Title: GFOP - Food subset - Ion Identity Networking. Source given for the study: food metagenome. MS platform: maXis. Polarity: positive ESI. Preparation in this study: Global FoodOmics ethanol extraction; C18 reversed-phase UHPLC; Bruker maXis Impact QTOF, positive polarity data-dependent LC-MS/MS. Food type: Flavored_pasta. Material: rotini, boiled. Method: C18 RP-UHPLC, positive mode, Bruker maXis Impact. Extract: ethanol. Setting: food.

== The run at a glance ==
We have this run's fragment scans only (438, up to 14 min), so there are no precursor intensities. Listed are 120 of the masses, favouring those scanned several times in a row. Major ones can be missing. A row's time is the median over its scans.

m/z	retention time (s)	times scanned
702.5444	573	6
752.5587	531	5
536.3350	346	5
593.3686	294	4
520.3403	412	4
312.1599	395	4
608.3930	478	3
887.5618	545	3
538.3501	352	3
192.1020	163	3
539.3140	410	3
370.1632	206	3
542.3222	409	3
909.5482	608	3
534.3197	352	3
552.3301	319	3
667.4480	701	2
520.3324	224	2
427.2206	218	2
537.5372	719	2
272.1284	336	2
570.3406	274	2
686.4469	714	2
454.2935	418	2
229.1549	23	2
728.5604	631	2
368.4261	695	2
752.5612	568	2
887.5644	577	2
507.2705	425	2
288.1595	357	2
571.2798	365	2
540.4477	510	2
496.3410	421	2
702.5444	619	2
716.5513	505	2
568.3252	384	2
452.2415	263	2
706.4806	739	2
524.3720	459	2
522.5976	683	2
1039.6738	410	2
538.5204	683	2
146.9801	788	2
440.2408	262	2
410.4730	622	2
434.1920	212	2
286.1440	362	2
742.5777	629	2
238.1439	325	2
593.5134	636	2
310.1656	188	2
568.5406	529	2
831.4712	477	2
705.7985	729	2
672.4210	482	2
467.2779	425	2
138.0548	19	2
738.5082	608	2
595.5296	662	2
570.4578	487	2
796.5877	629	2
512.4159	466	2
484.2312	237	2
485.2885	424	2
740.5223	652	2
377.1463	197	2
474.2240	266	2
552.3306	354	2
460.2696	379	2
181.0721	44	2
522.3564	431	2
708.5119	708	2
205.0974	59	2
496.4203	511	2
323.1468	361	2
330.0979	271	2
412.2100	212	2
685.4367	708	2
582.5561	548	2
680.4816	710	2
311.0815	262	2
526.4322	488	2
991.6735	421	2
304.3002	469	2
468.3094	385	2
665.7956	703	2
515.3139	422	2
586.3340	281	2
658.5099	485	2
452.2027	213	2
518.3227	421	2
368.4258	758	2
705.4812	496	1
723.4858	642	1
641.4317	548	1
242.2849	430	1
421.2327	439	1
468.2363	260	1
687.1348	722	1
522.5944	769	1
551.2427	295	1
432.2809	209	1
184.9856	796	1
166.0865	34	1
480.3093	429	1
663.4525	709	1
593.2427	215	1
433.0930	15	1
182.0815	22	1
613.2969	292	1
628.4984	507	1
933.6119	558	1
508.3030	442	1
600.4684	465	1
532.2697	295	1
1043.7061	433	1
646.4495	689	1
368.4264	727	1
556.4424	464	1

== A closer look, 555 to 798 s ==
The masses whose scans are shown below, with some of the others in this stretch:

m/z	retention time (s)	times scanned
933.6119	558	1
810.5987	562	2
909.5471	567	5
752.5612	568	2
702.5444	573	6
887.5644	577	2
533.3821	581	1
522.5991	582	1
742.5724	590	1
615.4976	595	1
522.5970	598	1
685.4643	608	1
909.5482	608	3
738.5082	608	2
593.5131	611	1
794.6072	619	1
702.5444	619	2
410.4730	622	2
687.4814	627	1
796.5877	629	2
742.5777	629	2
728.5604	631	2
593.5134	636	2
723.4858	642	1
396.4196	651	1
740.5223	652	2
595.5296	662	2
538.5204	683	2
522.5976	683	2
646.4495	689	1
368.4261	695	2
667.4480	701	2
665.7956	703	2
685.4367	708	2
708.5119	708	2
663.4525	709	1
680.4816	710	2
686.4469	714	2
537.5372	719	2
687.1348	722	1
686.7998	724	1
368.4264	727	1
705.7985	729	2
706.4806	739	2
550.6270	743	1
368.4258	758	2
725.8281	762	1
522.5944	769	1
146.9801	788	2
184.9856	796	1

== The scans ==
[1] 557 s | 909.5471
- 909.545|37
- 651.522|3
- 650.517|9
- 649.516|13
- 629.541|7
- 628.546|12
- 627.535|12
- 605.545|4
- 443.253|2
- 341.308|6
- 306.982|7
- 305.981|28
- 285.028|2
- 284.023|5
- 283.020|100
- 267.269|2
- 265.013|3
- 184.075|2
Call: Ion C47H83NaO13P+, likely [M+Na]+ of C47H83O13P; structure open.

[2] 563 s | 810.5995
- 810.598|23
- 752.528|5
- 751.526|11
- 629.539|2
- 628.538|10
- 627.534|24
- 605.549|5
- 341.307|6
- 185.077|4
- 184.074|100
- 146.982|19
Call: The ion is C44H86NNaO8P+.
Peak assignments:
- m/z 810.598 precursor
- m/z 751.526 C41H77NaO8P+ (loss of C3H9N)
- m/z 146.982 C2H5NaO4P+

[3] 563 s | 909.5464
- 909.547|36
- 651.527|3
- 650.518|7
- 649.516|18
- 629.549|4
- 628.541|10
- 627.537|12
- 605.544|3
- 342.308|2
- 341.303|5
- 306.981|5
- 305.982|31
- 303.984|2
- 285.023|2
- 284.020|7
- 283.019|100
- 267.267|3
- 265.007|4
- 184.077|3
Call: Ion C47H83NaO13P+, likely [M+Na]+ of C47H83O13P; structure open.
Peak assignments:
- m/z 909.547 precursor
- m/z 627.537 C41H71O4+
- m/z 306.981 C7H9NaO10P+
- m/z 283.019 C6H13NaO9P+

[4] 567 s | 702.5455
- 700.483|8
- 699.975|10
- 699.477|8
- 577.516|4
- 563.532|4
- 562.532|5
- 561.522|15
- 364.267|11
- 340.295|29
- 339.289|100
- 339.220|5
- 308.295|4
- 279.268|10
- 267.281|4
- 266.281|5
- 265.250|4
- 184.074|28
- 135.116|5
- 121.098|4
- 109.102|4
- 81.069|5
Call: The ion is C39H77NO7P+.
Peak assignments:
- m/z 562.532 C33H73NO3P+
- m/z 561.522 C37H69O3+
- m/z 339.289 C21H39O3+
- m/z 308.295 C20H38NO+
- m/z 279.268 C19H35O+
- m/z 135.116 C10H15+
- m/z 81.069 C6H9+

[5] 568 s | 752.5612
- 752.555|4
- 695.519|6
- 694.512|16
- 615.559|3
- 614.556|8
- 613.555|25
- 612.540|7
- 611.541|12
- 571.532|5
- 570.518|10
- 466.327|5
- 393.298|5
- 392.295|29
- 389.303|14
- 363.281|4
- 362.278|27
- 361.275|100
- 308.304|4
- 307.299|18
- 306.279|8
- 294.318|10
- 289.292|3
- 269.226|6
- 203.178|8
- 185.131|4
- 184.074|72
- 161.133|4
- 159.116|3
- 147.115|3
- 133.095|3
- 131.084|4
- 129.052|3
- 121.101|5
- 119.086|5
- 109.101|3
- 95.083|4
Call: The ion is C43H79NO7P+.
Peak assignments:
- m/z 752.555 precursor
- m/z 613.555 C41H73O3+
- m/z 611.541 C41H71O3+
- m/z 466.327 C23H49NO6P+
- m/z 392.295 C27H38NO+
- m/z 361.275 C23H37O3+
- m/z 307.299 C21H39O+
- m/z 306.279 C20H36NO+
- m/z 269.226 C20H29+
- m/z 161.133 C12H17+
- m/z 121.101 C9H13+
- m/z 119.086 C9H11+

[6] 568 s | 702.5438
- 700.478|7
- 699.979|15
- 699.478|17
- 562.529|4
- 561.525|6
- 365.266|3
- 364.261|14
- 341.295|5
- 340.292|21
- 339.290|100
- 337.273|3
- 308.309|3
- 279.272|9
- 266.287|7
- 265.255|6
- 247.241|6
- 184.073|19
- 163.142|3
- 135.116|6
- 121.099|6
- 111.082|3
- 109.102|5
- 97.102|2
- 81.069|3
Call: Fragments with one fitting formula: 135.116 C10H15+. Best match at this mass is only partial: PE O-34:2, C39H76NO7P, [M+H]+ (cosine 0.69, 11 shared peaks).

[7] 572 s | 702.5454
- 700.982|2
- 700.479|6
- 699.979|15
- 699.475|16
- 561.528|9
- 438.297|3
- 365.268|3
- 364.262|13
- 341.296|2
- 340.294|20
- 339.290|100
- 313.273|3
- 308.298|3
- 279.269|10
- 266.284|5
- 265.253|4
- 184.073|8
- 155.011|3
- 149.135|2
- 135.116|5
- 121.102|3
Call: The ion is C39H77NO7P+.
Peak assignments:
- m/z 339.290 C21H39O3+
- m/z 279.269 C19H35O+
- m/z 266.284 C18H36N+
- m/z 265.253 C18H33O+

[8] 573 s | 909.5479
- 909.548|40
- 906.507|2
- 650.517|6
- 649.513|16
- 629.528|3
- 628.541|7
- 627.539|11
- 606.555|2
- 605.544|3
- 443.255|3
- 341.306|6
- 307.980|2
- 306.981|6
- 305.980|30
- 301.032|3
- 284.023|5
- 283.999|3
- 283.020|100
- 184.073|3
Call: Ion C47H83NaO13P+, likely [M+Na]+ of C47H83O13P; structure open.
Peak assignments:
- m/z 909.548 precursor
- m/z 341.306 C21H41O3+
- m/z 283.020 C6H13NaO9P+

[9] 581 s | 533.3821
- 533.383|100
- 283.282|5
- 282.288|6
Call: Ion formula probably C30H54NaO6+. A better scan would help confirm this.

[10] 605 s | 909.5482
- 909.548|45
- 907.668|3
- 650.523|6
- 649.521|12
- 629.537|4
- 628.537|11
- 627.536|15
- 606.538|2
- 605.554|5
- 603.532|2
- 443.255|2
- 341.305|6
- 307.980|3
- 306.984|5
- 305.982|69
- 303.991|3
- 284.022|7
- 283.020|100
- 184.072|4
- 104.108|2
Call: Ion C47H83NaO13P+, likely [M+Na]+ of C47H83O13P; structure open.
Peak assignments:
- m/z 909.548 precursor
- m/z 649.521 C43H69O4+
- m/z 627.536 C41H71O4+
- m/z 341.305 C21H41O3+

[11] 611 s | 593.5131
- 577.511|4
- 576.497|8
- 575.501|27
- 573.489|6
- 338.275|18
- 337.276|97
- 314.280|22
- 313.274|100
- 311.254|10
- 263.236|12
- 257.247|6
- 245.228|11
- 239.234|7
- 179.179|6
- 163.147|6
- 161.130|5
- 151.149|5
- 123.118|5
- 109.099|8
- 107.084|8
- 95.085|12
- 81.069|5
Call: Ion formula probably C37H69O5+.
Peak assignments:
- m/z 575.501 C37H67O4+ (loss of H2O)
- m/z 313.274 C19H37O3+
- m/z 263.236 C18H31O+
- m/z 257.247 C16H33O2+
- m/z 179.179 C13H23+
- m/z 163.147 C12H19+
- m/z 151.149 C11H19+
- m/z 123.118 C9H15+
- m/z 95.085 C7H11+
- m/z 81.069 C6H9+

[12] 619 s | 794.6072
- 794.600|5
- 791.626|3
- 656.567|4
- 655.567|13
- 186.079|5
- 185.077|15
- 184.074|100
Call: [M+H]+ of PC O-38:5, C46H84NO7P (rule-based lipid annotation).
Peak assignments:
- m/z 794.600 precursor
- m/z 655.567 C43H75O4+

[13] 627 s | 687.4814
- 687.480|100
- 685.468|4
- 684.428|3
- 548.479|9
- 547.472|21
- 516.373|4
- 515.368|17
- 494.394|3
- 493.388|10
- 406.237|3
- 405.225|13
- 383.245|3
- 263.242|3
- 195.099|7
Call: Ion formula probably C39H68NaO8+.
Peak assignments:
- m/z 687.480 precursor
- m/z 515.368 C30H52NaO5+
- m/z 405.225 C21H34NaO6+
- m/z 195.099 C9H16NaO3+

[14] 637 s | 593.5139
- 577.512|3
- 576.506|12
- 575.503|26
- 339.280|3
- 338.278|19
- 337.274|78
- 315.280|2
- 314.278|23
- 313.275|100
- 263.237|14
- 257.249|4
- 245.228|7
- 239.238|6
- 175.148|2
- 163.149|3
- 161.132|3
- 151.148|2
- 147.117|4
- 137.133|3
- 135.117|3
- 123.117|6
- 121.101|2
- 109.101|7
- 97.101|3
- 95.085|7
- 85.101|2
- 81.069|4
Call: Ion formula probably C37H69O5+.
Peak assignments:
- m/z 575.503 C37H67O4+ (loss of H2O)
- m/z 337.274 C21H37O3+
- m/z 313.275 C19H37O3+
- m/z 263.237 C18H31O+
- m/z 257.249 C16H33O2+
- m/z 239.238 C16H31O+
- m/z 123.117 C9H15+
- m/z 109.101 C8H13+
- m/z 95.085 C7H11+

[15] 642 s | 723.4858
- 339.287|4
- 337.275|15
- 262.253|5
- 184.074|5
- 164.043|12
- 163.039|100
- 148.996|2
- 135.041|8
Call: Tentatively CCC=CCC=CCC=CCCCCCCCC(=O)OC(COC(=O)CCCCCCCCCCCCCCC)COP(=O)(O)OCC or a related isomer (C39H71O8P, [M+Na]+). What was isolated is the M+2 isotope of that ion.

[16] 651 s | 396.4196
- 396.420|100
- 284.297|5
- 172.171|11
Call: Ion formula probably C26H54NO+. A better scan would help confirm this.

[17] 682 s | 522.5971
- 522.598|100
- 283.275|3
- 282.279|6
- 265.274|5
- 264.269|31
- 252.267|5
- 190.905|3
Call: The ion is C36H76N+. A better scan would help confirm this.

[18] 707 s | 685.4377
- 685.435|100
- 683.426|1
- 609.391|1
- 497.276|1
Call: Ion formula probably C42H63NaO4P+. Another ion of the same compound would help confirm this.

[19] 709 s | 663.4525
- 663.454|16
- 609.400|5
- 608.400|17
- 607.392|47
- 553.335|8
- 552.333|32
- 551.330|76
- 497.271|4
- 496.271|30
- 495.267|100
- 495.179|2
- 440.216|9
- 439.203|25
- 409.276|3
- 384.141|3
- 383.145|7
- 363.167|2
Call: Level 2: Tris(2,4-di-tert-butylphenyl)phosphate | C42H63O4P | [M+H]+ | CC(C)(C)c1ccc(OP(=O)(Oc2ccc(C(C)(C)C)cc2C(C)(C)C)Oc2ccc(C(C)(C)C)cc2C(C)(C)C)c(C(C)(C)C)c1.
Peak assignments:
- m/z 663.454 precursor
- m/z 608.400 C38H57O4P+•
- m/z 607.392 C38H56O4P+ (loss of C4H8)
- m/z 551.330 C34H48O4P+
- m/z 495.267 C30H40O4P+
- m/z 439.203 C26H32O4P+

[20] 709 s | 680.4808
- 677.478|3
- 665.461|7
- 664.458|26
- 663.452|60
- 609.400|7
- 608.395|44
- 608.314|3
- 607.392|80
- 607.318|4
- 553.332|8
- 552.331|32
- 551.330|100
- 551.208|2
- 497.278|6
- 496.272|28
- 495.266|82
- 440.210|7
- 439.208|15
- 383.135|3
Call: Appears at about the same time as scan 19, and the two masses fit one molecule, C42H63O4P, as [M+H]+ there and [M+NH4]+ here. [M+NH4]+ of C42H63O4P, probably Tris(2,4-di-tert-butylphenyl)phosphate, CC(C)(C)c1ccc(OP(=O)(Oc2ccc(C(C)(C)C)cc2C(C)(C)C)Oc2ccc(C(C)(C)C)cc2C(C)(C)C)c(C(C)(C)C)c1. Class: Organic phosphoric acids and derivatives.
Candidates for C42H63O4P [M+NH4]+, with the chance of each:
- Tris(2,4-di-tert-butylphenyl)phosphate, CC(C)(C)c1ccc(OP(=O)(Oc2ccc(C(C)(C)C)cc2C(C)(C)C)Oc2ccc(C(C)(C)C)cc2C(C)(C)C)c(C(C)(C)C)c1 (0.80)
- none of these (0.20)
Peak assignments:
- m/z 663.452 C42H64O4P+ (loss of NH3)
- m/z 607.392 C38H56O4P+ (loss of C4H11N)
- m/z 551.330 C34H48O4P+
- m/z 495.266 C30H40O4P+

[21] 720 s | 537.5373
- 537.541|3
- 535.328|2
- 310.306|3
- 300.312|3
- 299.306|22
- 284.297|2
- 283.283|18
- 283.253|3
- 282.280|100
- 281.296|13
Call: Tentatively N-[2-(hexadecanoylamino)ethyl]hexadecanamide, CCCCCCCCCCCCCCCC(=O)NCCNC(=O)CCCCCCCCCCCCCCC or a related isomer (C34H68N2O2, [M+H]+).
Peak assignments:
- m/z 537.541 precursor
- m/z 299.306 C18H39N2O+
- m/z 282.280 C18H36NO+
- m/z 281.296 C18H37N2+

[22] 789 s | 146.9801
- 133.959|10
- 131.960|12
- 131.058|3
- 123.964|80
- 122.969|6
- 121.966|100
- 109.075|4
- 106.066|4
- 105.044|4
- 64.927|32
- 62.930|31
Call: Reads as inorganic or metal-containing ion.

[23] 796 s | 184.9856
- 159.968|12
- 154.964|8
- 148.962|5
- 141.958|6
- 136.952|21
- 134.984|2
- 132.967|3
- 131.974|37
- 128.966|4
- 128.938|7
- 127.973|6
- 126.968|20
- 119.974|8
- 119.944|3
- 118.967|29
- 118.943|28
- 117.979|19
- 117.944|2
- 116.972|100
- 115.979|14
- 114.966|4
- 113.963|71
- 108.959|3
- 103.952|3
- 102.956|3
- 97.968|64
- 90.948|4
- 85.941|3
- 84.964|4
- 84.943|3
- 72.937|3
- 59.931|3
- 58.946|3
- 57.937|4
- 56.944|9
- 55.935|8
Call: Reads as inorganic or metal-containing ion. A better scan would help confirm this.

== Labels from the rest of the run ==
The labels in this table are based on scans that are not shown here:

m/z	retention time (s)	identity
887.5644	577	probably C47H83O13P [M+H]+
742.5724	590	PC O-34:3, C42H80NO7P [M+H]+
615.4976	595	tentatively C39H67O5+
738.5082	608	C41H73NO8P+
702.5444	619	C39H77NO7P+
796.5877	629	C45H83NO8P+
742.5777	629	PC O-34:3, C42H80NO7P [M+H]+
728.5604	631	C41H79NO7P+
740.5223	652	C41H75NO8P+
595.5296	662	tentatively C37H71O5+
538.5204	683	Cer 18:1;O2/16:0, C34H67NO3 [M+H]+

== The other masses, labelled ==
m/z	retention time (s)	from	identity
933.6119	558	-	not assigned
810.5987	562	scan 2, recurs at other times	C44H86NNaO8P+ (perhaps background, or a peak's tail)
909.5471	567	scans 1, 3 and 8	probably C47H83O13P [M+Na]+
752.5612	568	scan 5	C43H79NO7P+
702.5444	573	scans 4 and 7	C39H77NO7P+
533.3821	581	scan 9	tentatively C30H54NaO6+
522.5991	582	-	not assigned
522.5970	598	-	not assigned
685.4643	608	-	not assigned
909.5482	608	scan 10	probably C47H83O13P [M+Na]+
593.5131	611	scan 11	tentatively C37H69O5+
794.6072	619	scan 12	PC O-38:5, C46H84NO7P [M+H]+
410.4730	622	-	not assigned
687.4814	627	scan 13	tentatively C39H68NaO8+
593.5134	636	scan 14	tentatively C37H69O5+
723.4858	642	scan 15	perhaps an isotope peak of C39H71NaO8P+
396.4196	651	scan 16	tentatively C26H54NO+
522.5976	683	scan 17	probably C36H76N+
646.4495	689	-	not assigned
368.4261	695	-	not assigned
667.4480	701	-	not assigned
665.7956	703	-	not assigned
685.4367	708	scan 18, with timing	probably [M+Na]+ of the molecule that gives 663.4525 (putatively Tris(2,4-di-tert-butylphenyl)phosphate), usually a lab contaminant
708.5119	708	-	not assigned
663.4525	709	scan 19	putatively Tris(2,4-di-tert-butylphenyl)phosphate, C42H63O4P [M+H]+, usually a lab contaminant
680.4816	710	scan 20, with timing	probably [M+NH4]+ of the molecule that gives 663.4525 (putatively Tris(2,4-di-tert-butylphenyl)phosphate), usually a lab contaminant
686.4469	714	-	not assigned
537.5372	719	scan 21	tentatively N-[2-(hexadecanoylamino)ethyl]hexadecanamide or an isomer, C34H68N2O2 [M+H]+, usually a lab contaminant
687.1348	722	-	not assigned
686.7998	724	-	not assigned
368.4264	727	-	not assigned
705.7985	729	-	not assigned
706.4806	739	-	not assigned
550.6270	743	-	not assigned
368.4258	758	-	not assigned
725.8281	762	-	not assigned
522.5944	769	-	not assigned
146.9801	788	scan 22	probably an inorganic or metal-containing ion
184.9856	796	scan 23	probably an inorganic or metal-containing ion

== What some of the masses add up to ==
- At 709 s, 3 masses probably come from one molecule, putatively Tris(2,4-di-tert-butylphenyl)phosphate (C42H63O4P), usually a lab contaminant: 663.4525 [M+H]+, 685.4367 [M+Na]+ and 680.4816 [M+NH4]+.